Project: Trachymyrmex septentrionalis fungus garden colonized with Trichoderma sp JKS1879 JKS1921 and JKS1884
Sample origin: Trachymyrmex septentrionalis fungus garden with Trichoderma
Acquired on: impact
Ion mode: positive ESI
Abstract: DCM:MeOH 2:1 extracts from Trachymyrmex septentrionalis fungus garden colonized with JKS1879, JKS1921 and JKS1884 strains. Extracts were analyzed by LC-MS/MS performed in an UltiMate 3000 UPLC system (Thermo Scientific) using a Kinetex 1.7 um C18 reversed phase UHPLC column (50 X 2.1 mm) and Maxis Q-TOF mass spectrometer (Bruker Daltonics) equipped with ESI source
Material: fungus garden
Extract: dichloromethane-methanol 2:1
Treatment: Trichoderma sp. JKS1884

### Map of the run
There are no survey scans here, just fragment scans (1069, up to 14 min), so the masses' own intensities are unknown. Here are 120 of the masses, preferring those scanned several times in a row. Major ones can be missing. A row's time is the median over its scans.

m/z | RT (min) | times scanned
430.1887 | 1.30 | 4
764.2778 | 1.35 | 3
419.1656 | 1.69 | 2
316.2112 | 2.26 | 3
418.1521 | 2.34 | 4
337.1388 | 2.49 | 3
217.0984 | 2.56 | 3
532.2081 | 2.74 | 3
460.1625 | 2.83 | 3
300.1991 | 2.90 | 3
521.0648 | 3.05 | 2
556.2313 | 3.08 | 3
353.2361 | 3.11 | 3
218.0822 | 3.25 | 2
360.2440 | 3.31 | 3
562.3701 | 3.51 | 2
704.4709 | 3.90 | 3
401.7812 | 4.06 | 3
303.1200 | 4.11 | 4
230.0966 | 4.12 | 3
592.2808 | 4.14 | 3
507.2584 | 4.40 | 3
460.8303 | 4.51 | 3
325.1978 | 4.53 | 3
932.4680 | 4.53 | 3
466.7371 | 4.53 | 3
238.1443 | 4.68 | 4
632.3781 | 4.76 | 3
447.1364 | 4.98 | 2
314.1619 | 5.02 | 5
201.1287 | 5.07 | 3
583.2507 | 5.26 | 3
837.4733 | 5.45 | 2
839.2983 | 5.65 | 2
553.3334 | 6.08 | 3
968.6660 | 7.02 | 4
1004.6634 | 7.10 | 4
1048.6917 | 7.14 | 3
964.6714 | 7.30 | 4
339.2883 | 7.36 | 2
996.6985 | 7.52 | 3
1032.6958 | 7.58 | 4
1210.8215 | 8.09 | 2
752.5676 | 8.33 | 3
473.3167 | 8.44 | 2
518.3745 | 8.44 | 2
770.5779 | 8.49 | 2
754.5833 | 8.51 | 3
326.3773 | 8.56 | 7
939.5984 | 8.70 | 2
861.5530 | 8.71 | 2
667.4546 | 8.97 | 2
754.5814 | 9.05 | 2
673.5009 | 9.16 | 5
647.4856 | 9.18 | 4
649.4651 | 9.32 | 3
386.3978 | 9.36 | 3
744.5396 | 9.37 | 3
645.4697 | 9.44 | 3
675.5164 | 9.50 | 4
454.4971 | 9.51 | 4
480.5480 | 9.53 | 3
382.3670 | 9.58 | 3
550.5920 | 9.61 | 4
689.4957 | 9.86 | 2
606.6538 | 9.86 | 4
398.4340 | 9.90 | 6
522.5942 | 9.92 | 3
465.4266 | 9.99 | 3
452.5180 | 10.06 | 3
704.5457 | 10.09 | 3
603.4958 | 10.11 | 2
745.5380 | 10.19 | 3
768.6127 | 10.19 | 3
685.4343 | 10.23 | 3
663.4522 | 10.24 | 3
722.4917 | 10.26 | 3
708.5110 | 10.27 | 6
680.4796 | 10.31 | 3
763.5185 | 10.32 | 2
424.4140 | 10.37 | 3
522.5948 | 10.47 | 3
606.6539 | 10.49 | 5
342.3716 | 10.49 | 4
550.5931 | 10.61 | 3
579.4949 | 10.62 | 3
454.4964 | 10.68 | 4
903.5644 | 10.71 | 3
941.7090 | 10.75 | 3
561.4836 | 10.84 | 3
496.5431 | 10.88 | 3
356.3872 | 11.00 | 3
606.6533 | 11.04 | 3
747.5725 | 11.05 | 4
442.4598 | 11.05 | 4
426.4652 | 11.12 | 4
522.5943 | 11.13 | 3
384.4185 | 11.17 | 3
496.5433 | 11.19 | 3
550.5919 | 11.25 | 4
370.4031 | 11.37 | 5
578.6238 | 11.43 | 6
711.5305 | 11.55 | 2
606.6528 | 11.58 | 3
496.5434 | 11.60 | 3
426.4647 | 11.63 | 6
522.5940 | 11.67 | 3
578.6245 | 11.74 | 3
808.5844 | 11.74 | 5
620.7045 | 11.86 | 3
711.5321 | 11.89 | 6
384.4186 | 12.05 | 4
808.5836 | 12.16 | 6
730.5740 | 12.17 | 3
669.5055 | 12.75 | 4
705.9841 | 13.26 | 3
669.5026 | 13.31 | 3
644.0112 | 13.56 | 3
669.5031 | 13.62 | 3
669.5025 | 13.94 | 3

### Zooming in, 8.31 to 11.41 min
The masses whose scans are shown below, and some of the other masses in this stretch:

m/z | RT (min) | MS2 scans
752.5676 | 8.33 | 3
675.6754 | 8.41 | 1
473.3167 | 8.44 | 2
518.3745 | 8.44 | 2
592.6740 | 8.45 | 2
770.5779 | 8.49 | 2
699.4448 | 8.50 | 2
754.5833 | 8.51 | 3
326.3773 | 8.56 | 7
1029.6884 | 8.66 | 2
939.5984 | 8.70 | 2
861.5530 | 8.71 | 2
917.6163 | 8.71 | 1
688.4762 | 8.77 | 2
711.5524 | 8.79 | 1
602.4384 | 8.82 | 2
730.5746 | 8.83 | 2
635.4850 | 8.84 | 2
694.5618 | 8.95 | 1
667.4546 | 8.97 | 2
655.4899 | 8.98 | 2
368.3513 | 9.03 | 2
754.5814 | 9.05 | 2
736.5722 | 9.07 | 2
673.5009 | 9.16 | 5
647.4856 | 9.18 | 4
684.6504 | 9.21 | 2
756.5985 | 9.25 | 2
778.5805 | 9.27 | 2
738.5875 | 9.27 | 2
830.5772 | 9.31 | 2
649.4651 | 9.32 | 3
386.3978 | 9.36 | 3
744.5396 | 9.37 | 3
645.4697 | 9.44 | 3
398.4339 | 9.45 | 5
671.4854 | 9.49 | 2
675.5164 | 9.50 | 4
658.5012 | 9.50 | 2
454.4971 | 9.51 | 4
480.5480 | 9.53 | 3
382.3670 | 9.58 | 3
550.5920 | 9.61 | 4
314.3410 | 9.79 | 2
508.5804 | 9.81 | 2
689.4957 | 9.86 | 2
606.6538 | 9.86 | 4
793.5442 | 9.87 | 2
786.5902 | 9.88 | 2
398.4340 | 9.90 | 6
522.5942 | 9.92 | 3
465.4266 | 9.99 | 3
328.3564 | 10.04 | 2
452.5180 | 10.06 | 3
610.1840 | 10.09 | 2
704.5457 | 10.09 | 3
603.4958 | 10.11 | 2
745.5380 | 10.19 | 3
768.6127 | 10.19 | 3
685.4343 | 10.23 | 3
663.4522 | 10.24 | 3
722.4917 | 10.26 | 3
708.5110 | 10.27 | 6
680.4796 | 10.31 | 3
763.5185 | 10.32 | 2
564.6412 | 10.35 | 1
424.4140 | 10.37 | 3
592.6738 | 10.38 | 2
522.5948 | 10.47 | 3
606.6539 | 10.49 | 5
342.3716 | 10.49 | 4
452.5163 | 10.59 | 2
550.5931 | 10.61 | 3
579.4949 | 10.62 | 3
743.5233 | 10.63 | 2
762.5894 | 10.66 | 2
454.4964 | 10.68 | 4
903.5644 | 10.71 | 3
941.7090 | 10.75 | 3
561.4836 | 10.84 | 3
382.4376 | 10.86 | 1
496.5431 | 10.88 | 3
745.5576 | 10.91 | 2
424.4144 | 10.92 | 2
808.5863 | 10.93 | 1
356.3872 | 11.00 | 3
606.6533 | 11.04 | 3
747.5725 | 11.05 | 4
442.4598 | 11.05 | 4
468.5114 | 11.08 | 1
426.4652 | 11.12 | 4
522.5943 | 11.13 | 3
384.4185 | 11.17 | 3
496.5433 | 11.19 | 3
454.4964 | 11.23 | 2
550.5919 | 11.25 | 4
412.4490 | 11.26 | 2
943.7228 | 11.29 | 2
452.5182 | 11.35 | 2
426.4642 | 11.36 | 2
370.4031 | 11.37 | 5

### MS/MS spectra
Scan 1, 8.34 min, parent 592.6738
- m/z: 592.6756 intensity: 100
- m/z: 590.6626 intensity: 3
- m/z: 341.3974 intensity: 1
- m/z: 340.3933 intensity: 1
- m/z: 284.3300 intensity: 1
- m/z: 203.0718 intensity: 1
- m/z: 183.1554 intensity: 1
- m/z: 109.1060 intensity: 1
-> The ion is C41H86N+. A better scan would help confirm this.

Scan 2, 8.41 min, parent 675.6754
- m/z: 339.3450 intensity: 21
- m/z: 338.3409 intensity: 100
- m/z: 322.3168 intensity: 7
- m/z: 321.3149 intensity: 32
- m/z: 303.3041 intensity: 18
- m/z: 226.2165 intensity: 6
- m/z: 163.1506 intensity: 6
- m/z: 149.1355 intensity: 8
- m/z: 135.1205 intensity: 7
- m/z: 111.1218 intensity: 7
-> Ion formula probably C44H87N2O2+. A better scan would help confirm this.

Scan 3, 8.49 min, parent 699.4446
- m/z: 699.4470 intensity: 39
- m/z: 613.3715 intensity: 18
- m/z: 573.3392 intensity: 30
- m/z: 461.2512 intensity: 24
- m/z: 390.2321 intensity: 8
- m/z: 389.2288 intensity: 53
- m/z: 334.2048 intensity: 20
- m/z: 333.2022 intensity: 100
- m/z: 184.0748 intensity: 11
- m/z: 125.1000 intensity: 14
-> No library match. Candidate ion formulas, none certain: C43H57F2N4O2+ 0.12.

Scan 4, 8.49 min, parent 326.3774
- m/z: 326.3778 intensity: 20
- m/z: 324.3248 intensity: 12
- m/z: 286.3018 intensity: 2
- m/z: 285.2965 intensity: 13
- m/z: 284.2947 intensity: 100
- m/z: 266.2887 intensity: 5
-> Ion formula probably C22H48N+. A better scan would help confirm this. Some main peaks are unassigned, so the spectrum may be mixed.

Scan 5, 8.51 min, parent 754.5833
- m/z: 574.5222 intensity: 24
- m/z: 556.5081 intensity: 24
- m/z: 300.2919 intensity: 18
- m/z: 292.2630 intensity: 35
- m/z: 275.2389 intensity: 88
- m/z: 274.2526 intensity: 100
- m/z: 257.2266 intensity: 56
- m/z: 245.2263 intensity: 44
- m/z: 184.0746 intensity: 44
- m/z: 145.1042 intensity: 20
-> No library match. No formula scored well. Mass differences fit C6H12O6 to 574.5222.

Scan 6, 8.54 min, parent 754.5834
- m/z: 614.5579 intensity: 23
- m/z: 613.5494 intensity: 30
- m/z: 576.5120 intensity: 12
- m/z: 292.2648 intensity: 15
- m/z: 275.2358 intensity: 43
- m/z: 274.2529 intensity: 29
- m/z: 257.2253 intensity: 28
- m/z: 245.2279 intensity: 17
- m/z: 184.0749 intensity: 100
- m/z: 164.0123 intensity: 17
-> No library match. No formula scored well.

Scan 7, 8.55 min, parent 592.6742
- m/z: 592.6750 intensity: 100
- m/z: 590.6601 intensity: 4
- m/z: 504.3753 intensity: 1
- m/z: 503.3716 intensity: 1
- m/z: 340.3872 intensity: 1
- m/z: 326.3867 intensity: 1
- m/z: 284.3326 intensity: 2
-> The ion is C41H86N+. A better scan would help confirm this.

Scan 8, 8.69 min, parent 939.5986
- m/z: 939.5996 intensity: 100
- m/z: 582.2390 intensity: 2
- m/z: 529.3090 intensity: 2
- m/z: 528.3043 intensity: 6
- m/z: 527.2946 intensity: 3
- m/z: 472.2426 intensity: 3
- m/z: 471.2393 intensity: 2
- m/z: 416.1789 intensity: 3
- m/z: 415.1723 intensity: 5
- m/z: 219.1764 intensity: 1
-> Ion formula probably C56H84NaO10+.
Assigned peaks: 219.1764 C15H23O+; 939.5996 C56H84NaO10+ (precursor)
Chance of each structure for C56H84O10 [M+Na]+: 0.38 CC(C)(C)c1cc(CCC(=O)OCC(CO)(COC(=O)CCc2cc(C(C)(C)C)c(O)c(C(C)(C)C)c2)COC(=O)CCc2cc(C(C)(C)C)c(O)c(C(C)(C)C)c2)cc(C(C)(C)C)c1O; 0.62 other

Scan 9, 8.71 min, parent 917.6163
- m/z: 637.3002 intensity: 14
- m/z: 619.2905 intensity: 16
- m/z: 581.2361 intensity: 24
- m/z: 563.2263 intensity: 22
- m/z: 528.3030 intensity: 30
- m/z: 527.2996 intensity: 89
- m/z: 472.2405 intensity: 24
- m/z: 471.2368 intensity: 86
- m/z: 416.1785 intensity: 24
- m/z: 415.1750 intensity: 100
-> Tentatively CC(C)(C)c1cc(CCC(=O)OCC(CO)(COC(=O)CCc2cc(C(C)(C)C)c(O)c(C(C)(C)C)c2)COC(=O)CCc2cc(C(C)(C)C)c(O)c(C(C)(C)C)c2)cc(C(C)(C)C)c1O (C56H84O10, [M+H]+). A better scan would help confirm this.
Assigned peaks: 415.1750 C23H27O7+; 527.2996 C31H43O7+; 563.2263 C32H35O9+; 619.2905 C36H43O9+; 637.3002 C36H45O10+
Chance of each structure for C56H84O10 [M+H]+: 0.67 CC(C)(C)c1cc(CCC(=O)OCC(CO)(COC(=O)CCc2cc(C(C)(C)C)c(O)c(C(C)(C)C)c2)COC(=O)CCc2cc(C(C)(C)C)c(O)c(C(C)(C)C)c2)cc(C(C)(C)C)c1O; 0.33 other

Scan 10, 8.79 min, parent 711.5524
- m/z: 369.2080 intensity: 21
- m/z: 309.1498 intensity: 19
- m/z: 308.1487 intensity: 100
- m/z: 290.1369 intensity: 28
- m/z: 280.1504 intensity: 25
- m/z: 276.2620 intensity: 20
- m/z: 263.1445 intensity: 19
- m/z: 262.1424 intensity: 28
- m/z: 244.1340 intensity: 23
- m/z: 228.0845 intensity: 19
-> Ion formula probably C41H76NO8+. What was isolated is the M+1 isotope of that ion.

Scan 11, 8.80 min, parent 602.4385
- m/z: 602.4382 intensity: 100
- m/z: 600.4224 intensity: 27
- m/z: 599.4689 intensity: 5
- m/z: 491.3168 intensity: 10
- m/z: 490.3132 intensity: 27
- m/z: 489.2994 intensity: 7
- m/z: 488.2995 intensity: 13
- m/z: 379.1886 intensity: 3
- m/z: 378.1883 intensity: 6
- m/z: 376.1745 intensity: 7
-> Ion formula probably C34H61NNaO6+. A better scan would help confirm this.
Assigned peaks: 376.1745 C18H27NNaO6+; 378.1883 C18H29NNaO6+; 488.2995 C26H43NNaO6+; 490.3132 C26H45NNaO6+; 602.4382 C34H61NNaO6+ (precursor)

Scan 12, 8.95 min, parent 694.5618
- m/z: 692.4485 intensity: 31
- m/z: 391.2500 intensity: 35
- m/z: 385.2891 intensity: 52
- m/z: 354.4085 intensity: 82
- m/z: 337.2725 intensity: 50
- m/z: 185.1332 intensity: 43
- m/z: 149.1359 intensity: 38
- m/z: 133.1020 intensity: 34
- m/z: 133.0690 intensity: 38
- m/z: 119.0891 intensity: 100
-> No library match. No formula scored well. Small ions: 133.1020 C10H13+.

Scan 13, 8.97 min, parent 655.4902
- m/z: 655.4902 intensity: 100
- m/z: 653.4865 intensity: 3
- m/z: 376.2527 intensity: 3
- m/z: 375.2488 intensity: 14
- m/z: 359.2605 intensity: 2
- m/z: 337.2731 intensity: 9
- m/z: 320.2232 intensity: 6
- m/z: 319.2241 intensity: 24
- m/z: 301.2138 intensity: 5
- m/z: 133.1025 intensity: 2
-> Ion formula probably C39H68NaO6+.
Assigned peaks: 133.1025 C10H13+; 301.2138 C18H30NaO2+; 319.2241 C18H32NaO3+; 655.4902 C39H68NaO6+ (precursor)

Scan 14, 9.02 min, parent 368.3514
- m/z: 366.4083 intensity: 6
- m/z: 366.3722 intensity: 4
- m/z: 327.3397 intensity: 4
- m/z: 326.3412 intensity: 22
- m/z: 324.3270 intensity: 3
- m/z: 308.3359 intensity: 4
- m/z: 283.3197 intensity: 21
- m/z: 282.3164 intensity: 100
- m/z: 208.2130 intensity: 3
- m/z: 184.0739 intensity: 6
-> The ion is C23H46NO2+. A better scan would help confirm this.
Assigned peaks: 282.3164 C19H40N+ (loss of C4H6O2); 326.3412 C21H44NO+ (loss of C2H2O)

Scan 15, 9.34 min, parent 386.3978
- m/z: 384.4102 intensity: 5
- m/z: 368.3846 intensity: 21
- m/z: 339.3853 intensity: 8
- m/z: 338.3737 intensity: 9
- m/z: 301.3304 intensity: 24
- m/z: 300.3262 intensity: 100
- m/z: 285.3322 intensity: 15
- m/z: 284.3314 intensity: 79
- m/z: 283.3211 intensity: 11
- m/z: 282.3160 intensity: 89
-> C24H52NO2+; most likely C24H51NO2 as [M+H]+. No structure assigned.
Assigned peaks: 282.3160 C19H40N+; 284.3314 C19H42N+; 300.3262 C19H42NO+ (loss of C5H10O)

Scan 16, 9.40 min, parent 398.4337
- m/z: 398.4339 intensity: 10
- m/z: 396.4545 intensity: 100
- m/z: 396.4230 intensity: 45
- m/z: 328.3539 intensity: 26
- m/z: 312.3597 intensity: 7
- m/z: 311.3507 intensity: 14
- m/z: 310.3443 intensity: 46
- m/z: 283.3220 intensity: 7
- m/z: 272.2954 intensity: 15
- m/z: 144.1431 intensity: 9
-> Ion formula probably C26H56NO+. A better scan would help confirm this.

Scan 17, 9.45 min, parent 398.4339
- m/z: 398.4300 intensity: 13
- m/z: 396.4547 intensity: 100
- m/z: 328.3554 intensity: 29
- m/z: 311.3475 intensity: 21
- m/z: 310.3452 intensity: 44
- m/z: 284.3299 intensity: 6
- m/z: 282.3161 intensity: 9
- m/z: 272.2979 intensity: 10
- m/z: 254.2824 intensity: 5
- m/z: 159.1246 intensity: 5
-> Ion formula probably C26H56NO+. A better scan would help confirm this.

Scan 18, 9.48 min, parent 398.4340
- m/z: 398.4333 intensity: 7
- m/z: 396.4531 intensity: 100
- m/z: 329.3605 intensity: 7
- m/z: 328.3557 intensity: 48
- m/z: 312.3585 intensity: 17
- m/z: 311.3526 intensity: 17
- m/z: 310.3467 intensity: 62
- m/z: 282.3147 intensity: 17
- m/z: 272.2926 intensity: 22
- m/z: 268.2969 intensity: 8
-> Ion formula probably C26H56NO+. A better scan would help confirm this.

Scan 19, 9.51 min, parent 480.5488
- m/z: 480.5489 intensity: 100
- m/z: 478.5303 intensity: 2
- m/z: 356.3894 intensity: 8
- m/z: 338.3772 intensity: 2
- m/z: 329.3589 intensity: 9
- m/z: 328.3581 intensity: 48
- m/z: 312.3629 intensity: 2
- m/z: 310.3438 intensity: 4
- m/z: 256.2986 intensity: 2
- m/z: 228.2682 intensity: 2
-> Ion formula probably C33H70N+. A better scan would help confirm this.

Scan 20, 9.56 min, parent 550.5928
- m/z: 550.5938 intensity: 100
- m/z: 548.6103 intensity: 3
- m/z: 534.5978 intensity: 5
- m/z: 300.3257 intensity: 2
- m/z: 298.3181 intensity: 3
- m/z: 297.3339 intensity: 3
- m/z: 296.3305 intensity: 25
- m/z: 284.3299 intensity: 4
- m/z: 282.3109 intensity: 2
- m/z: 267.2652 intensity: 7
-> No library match. Candidate ion formulas, none certain: C37H76NO+ 0.56. If right, neutral C37H75NO, [M+H]+. Under C37H76NO+: fragments: 300.3257 C19H42NO+, 296.3305 C20H42N+.

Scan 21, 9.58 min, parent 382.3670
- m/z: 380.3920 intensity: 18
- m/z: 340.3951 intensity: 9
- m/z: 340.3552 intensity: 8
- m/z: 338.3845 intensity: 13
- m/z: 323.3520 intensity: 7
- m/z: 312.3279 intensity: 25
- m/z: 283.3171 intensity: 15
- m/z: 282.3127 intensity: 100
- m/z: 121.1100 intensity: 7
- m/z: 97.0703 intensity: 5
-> Ion formula probably C24H48NO2+. A better scan would help confirm this.

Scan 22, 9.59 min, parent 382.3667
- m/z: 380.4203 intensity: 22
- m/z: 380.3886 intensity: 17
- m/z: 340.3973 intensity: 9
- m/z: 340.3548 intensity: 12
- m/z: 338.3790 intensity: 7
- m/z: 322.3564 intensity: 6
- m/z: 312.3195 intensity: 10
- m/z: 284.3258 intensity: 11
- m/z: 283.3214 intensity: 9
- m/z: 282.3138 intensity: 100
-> The ion is C24H48NO2+. A better scan would help confirm this.

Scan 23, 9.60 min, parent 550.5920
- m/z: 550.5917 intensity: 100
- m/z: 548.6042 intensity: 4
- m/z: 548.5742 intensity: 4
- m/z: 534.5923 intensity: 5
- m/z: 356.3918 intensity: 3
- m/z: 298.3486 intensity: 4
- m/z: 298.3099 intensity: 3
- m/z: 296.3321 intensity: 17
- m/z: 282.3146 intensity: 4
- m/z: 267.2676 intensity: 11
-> Ion formula probably C37H76NO+. A better scan would help confirm this.
Assigned peaks: 267.2676 C18H35O+; 296.3321 C20H42N+; 298.3099 C19H40NO+; 298.3486 C20H44N+; 356.3918 C23H50NO+; 550.5917 C37H76NO+ (precursor)

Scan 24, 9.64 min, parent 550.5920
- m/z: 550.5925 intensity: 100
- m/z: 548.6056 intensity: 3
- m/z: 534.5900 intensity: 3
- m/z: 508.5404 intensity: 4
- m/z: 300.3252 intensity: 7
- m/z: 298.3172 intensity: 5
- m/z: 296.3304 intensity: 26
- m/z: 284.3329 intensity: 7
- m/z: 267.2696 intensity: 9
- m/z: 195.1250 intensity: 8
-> Ion formula probably C37H76NO+. A better scan would help confirm this.
Assigned peaks: 267.2696 C18H35O+; 284.3329 C19H42N+; 296.3304 C20H42N+; 550.5925 C37H76NO+ (precursor)

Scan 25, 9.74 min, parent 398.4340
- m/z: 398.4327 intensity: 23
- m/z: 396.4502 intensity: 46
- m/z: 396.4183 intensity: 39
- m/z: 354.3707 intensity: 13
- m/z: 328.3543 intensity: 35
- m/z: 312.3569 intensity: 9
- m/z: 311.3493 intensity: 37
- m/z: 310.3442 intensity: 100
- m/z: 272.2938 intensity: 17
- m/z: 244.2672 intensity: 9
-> Ion formula probably C26H56NO+. A better scan would help confirm this.

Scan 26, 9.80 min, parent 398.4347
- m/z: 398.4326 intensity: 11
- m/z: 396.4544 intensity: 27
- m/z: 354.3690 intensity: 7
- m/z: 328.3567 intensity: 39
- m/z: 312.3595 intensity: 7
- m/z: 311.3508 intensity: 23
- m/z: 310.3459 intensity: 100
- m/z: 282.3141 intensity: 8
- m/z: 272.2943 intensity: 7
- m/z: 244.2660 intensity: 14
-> Ion formula probably C26H56NO+. A better scan would help confirm this.

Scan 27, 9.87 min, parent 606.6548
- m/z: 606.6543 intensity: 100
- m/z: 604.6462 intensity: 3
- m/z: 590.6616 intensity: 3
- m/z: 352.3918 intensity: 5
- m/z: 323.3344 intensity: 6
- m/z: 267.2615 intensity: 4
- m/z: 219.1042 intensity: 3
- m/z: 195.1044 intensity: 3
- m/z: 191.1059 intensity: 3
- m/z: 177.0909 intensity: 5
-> Reads as siloxane background ion. A better scan would help confirm this.

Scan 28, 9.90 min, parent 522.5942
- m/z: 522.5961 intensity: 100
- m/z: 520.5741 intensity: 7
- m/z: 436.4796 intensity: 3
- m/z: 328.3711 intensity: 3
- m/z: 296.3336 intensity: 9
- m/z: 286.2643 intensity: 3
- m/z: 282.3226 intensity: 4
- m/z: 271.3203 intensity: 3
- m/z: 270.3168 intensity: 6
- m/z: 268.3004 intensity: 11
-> Ion formula probably C36H76N+.

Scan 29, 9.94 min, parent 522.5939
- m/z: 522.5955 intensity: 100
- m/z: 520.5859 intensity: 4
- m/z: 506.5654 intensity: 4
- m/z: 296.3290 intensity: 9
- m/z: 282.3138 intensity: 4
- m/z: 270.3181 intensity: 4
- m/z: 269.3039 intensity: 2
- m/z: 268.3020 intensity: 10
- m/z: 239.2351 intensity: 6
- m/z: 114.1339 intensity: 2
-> Ion formula probably C36H76N+.

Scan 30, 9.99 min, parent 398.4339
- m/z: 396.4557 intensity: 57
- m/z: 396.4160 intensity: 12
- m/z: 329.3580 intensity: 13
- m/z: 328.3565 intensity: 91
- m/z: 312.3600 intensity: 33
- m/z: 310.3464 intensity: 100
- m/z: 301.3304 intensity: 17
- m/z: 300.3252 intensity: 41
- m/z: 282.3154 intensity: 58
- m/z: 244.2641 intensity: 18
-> Ion formula probably C26H56NO+. A better scan would help confirm this.

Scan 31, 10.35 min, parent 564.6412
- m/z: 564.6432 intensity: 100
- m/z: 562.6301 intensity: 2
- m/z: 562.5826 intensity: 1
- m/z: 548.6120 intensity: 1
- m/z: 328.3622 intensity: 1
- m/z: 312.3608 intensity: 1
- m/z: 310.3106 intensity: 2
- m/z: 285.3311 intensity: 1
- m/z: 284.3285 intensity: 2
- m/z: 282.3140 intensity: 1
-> Ion formula probably C39H82N+. A better scan would help confirm this.

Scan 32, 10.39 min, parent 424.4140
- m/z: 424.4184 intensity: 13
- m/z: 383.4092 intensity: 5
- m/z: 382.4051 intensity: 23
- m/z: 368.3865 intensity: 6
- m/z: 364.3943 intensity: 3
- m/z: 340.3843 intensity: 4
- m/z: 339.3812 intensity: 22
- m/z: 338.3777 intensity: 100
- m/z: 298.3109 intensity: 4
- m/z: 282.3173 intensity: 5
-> Ion formula probably C27H54NO2+.
Assigned peaks: 282.3173 C19H40N+; 338.3777 C23H48N+ (loss of C4H6O2); 382.4051 C25H52NO+ (loss of C2H2O); 424.4184 C27H54NO2+ (precursor)

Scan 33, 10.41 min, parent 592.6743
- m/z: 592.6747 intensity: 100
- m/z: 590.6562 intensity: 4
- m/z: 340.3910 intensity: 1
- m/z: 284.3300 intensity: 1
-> Ion formula probably C41H86N+. A better scan would help confirm this.

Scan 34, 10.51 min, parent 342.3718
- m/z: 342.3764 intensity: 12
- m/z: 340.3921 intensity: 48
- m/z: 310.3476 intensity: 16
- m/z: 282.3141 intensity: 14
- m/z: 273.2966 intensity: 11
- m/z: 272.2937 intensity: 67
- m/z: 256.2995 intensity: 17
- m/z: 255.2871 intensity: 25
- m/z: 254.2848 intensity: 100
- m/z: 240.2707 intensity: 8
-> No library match. No formula scored well. Mass differences fit CH4O to 310.3476.

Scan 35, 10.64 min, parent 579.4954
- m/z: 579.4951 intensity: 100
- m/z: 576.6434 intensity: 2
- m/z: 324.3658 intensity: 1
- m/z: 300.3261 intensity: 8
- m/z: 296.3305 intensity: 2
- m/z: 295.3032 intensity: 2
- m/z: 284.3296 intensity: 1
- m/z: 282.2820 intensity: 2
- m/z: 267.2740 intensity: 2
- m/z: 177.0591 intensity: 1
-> Ion formula probably C34H68NaO5+. Another ion of the same compound would help confirm this.

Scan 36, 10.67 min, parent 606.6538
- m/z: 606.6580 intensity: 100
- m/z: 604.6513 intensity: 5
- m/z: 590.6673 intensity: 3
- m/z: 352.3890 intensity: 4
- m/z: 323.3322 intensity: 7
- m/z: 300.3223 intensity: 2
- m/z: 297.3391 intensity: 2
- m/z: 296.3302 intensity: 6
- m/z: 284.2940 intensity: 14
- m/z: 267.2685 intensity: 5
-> Ion formula probably C41H84NO+.

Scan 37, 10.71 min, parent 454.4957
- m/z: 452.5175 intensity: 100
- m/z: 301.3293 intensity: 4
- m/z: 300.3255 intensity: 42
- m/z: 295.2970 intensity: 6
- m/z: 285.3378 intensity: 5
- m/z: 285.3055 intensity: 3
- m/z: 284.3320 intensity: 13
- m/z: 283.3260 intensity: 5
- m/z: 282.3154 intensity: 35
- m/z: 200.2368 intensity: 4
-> Ion formula probably C30H64NO+. A better scan would help confirm this.

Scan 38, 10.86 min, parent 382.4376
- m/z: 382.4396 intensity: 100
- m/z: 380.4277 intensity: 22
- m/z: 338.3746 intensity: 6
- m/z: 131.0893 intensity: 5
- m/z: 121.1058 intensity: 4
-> Ion formula probably C26H56N+. A better scan would help confirm this.

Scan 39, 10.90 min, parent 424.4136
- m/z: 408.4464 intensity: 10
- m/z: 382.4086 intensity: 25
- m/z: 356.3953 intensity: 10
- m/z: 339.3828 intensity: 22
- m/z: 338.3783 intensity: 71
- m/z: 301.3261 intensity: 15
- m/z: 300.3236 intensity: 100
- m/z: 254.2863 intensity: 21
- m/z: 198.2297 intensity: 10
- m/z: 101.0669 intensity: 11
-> Ion formula probably C27H54NO2+. A better scan would help confirm this.

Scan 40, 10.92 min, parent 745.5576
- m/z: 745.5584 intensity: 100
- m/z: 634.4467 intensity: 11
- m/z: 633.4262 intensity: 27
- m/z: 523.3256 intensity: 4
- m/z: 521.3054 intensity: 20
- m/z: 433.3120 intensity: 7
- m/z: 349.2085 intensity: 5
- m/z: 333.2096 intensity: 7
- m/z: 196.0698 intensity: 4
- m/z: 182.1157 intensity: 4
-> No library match. No formula scored well.

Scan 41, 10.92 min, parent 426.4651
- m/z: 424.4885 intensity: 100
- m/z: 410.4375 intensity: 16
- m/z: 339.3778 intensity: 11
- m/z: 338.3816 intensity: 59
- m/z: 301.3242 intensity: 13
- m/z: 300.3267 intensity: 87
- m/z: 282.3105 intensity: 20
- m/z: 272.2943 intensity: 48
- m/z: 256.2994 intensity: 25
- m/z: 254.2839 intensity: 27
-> Ion formula probably C28H60NO+. A better scan would help confirm this.
Assigned peaks: 254.2839 C17H36N+; 256.2994 C17H38N+; 272.2943 C17H38NO+; 300.3267 C19H42NO+; 338.3816 C23H48N+ (loss of C5H12O); 410.4375 C27H56NO+ (loss of CH4)

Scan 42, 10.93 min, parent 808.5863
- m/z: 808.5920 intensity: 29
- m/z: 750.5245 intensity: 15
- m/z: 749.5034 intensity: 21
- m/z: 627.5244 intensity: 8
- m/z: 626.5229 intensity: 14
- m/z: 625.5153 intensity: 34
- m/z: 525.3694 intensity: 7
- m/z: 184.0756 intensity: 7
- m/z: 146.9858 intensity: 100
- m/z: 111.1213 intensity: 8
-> Ion formula probably C46H83NO8P+. A better scan would help confirm this.
Assigned peaks: 146.9858 C4H4O4P+; 750.5245 C43H75O8P+•; 808.5920 C46H83NO8P+ (precursor)

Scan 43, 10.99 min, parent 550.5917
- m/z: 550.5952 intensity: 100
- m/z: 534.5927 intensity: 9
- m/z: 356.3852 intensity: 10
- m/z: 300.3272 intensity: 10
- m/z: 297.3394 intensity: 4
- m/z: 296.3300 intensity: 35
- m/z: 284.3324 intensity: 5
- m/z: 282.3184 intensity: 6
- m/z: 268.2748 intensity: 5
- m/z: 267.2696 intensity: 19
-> Ion formula probably C37H76NO+. A better scan would help confirm this.

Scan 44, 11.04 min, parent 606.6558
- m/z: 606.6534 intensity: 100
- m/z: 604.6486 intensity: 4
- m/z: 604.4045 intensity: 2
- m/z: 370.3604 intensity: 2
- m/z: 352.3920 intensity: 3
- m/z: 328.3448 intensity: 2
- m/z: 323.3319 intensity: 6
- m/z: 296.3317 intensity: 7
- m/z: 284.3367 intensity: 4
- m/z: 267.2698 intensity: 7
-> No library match. Candidate ion formulas, none certain: C41H84NO+ 0.31.

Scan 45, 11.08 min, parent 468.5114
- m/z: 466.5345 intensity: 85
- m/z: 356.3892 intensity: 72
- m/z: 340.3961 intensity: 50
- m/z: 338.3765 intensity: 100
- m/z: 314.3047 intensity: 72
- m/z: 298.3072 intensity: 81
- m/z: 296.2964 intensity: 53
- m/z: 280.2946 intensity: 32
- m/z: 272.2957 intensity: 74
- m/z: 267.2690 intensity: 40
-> The ion is C31H66NO+. A better scan would help confirm this. Some main peaks are unassigned, so the spectrum may be mixed.

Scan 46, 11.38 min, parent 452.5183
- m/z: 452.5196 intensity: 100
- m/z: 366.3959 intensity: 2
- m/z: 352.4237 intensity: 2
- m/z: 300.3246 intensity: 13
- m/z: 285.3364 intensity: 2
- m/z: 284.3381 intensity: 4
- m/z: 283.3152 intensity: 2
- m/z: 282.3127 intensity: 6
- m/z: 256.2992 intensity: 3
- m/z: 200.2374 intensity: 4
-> Ion formula probably C31H66N+. A better scan would help confirm this.

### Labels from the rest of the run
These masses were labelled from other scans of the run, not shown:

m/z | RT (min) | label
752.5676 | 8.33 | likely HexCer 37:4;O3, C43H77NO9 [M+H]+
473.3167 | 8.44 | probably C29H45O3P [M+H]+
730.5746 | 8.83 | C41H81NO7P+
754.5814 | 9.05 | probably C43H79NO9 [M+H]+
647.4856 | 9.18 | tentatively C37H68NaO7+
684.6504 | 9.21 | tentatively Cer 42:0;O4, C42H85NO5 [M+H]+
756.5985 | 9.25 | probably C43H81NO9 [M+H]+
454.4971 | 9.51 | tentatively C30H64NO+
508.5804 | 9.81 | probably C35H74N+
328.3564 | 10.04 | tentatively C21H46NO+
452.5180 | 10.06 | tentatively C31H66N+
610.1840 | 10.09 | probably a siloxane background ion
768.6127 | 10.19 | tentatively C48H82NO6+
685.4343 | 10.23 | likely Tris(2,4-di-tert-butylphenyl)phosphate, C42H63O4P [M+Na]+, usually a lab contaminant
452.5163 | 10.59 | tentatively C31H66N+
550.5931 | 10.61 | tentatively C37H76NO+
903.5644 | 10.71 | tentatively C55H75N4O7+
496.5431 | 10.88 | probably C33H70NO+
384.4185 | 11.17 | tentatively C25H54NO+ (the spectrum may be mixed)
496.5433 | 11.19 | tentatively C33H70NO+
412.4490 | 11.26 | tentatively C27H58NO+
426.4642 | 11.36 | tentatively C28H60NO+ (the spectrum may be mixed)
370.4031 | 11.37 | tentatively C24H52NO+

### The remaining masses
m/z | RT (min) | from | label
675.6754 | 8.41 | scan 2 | tentatively C44H87N2O2+
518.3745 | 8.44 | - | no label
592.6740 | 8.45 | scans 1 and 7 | probably C41H86N+
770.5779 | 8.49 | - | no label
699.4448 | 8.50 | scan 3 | no label
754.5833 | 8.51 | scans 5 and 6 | no label
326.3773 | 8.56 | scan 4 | tentatively C22H48N+ (the spectrum may be mixed)
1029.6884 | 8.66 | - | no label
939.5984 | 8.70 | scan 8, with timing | probably [M+Na]+ of the molecule that gives 917.6163 (C56H84O10), usually a lab contaminant
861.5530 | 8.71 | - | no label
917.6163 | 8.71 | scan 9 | tentatively CC(C)(C)c1cc(CCC(=O)OCC(CO)(COC(=O)CCc2cc(C(C)(C)C)c(O)c(C(C)(C)C)c2)COC(=O)CCc2cc(C(C)(C)C)c(O)c(C(C)(C)C)c2)cc(C(C)(C)C)c1O, C56H84O10 [M+H]+, usually a lab contaminant
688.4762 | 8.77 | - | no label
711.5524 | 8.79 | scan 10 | perhaps an isotope peak of C41H76NO8+
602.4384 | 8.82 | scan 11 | tentatively C34H61NNaO6+
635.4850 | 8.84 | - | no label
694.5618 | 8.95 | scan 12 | no label
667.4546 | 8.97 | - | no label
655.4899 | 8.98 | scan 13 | tentatively C39H68NaO6+
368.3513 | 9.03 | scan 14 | probably C23H46NO2+
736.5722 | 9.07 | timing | probably [M+H-H2O]+ of the molecule that gives 754.5814 (C43H79NO9)
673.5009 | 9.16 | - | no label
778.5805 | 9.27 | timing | probably [M+Na]+ of the molecule that gives 756.5985 (C43H81NO9)
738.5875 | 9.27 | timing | probably [M+H-H2O]+ of the molecule that gives 756.5985 (C43H81NO9)
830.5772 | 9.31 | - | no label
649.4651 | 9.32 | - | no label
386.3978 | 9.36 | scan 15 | probably C24H51NO2 [M+H]+
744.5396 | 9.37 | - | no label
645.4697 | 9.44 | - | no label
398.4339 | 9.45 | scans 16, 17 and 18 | tentatively C26H56NO+
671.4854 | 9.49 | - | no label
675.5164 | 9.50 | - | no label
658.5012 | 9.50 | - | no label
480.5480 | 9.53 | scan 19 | tentatively C33H70N+
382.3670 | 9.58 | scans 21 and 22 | tentatively C24H48NO2+
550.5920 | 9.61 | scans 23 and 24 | tentatively C37H76NO+
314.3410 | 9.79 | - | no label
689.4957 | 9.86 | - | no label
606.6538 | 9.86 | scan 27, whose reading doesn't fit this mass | no label
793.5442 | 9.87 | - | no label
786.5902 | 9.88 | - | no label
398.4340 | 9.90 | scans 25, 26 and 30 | tentatively C26H56NO+
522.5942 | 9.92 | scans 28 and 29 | tentatively C36H76N+
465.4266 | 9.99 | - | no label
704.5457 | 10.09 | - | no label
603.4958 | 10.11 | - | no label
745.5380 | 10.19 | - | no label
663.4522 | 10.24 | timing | probably [M+H]+ of the molecule that gives 685.4343 (likely Tris(2,4-di-tert-butylphenyl)phosphate), usually a lab contaminant
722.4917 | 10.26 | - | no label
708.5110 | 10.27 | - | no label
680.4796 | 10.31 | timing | probably [M+NH4]+ of the molecule that gives 685.4343 (likely Tris(2,4-di-tert-butylphenyl)phosphate), usually a lab contaminant
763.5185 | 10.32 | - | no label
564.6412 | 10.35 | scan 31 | tentatively C39H82N+
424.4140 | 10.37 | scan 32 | tentatively C27H54NO2+
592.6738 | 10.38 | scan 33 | tentatively C41H86N+
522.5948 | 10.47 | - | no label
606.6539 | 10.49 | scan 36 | tentatively C41H84NO+
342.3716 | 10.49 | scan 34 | no label
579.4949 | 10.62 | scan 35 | tentatively C34H68NaO5+
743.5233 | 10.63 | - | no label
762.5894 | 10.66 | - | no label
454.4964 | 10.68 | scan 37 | tentatively C30H64NO+
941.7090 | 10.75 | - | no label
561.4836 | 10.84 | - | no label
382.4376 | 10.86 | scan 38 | tentatively C26H56N+
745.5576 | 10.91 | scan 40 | no label
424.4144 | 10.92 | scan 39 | tentatively C27H54NO2+
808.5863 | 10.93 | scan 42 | tentatively C46H83NO8P+
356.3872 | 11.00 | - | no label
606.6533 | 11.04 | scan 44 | no label
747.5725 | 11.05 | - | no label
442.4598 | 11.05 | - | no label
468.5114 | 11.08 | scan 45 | probably C31H66NO+ (the spectrum may be mixed)
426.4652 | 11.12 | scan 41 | tentatively C28H60NO+
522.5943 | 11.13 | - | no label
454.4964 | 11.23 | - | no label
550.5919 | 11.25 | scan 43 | tentatively C37H76NO+
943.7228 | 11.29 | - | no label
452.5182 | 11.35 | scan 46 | tentatively C31H66N+

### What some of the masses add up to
- At 8.71 min, 2 masses probably come from one molecule, tentatively CC(C)(C)c1cc(CCC(=O)OCC(CO)(COC(=O)CCc2cc(C(C)(C)C)c(O)c(C(C)(C)C)c2)COC(=O)CCc2cc(C(C)(C)C)c(O)c(C(C)(C)C)c2)cc(C(C)(C)C)c1O (C56H84O10), usually a lab contaminant: 917.6163 [M+H]+ and 939.5984 [M+Na]+.
- At 9.05 min, 2 masses probably come from one molecule, C43H79NO9: 754.5814 [M+H]+ and 736.5722 [M+H-H2O]+.
- At 9.25 min, 3 masses probably come from one molecule, C43H81NO9: 756.5985 [M+H]+, 778.5805 [M+Na]+ and 738.5875 [M+H-H2O]+.
- At 10.23 min, 3 masses probably come from one molecule, likely Tris(2,4-di-tert-butylphenyl)phosphate (C42H63O4P), usually a lab contaminant: 685.4343 [M+Na]+, 663.4522 [M+H]+ and 680.4796 [M+NH4]+.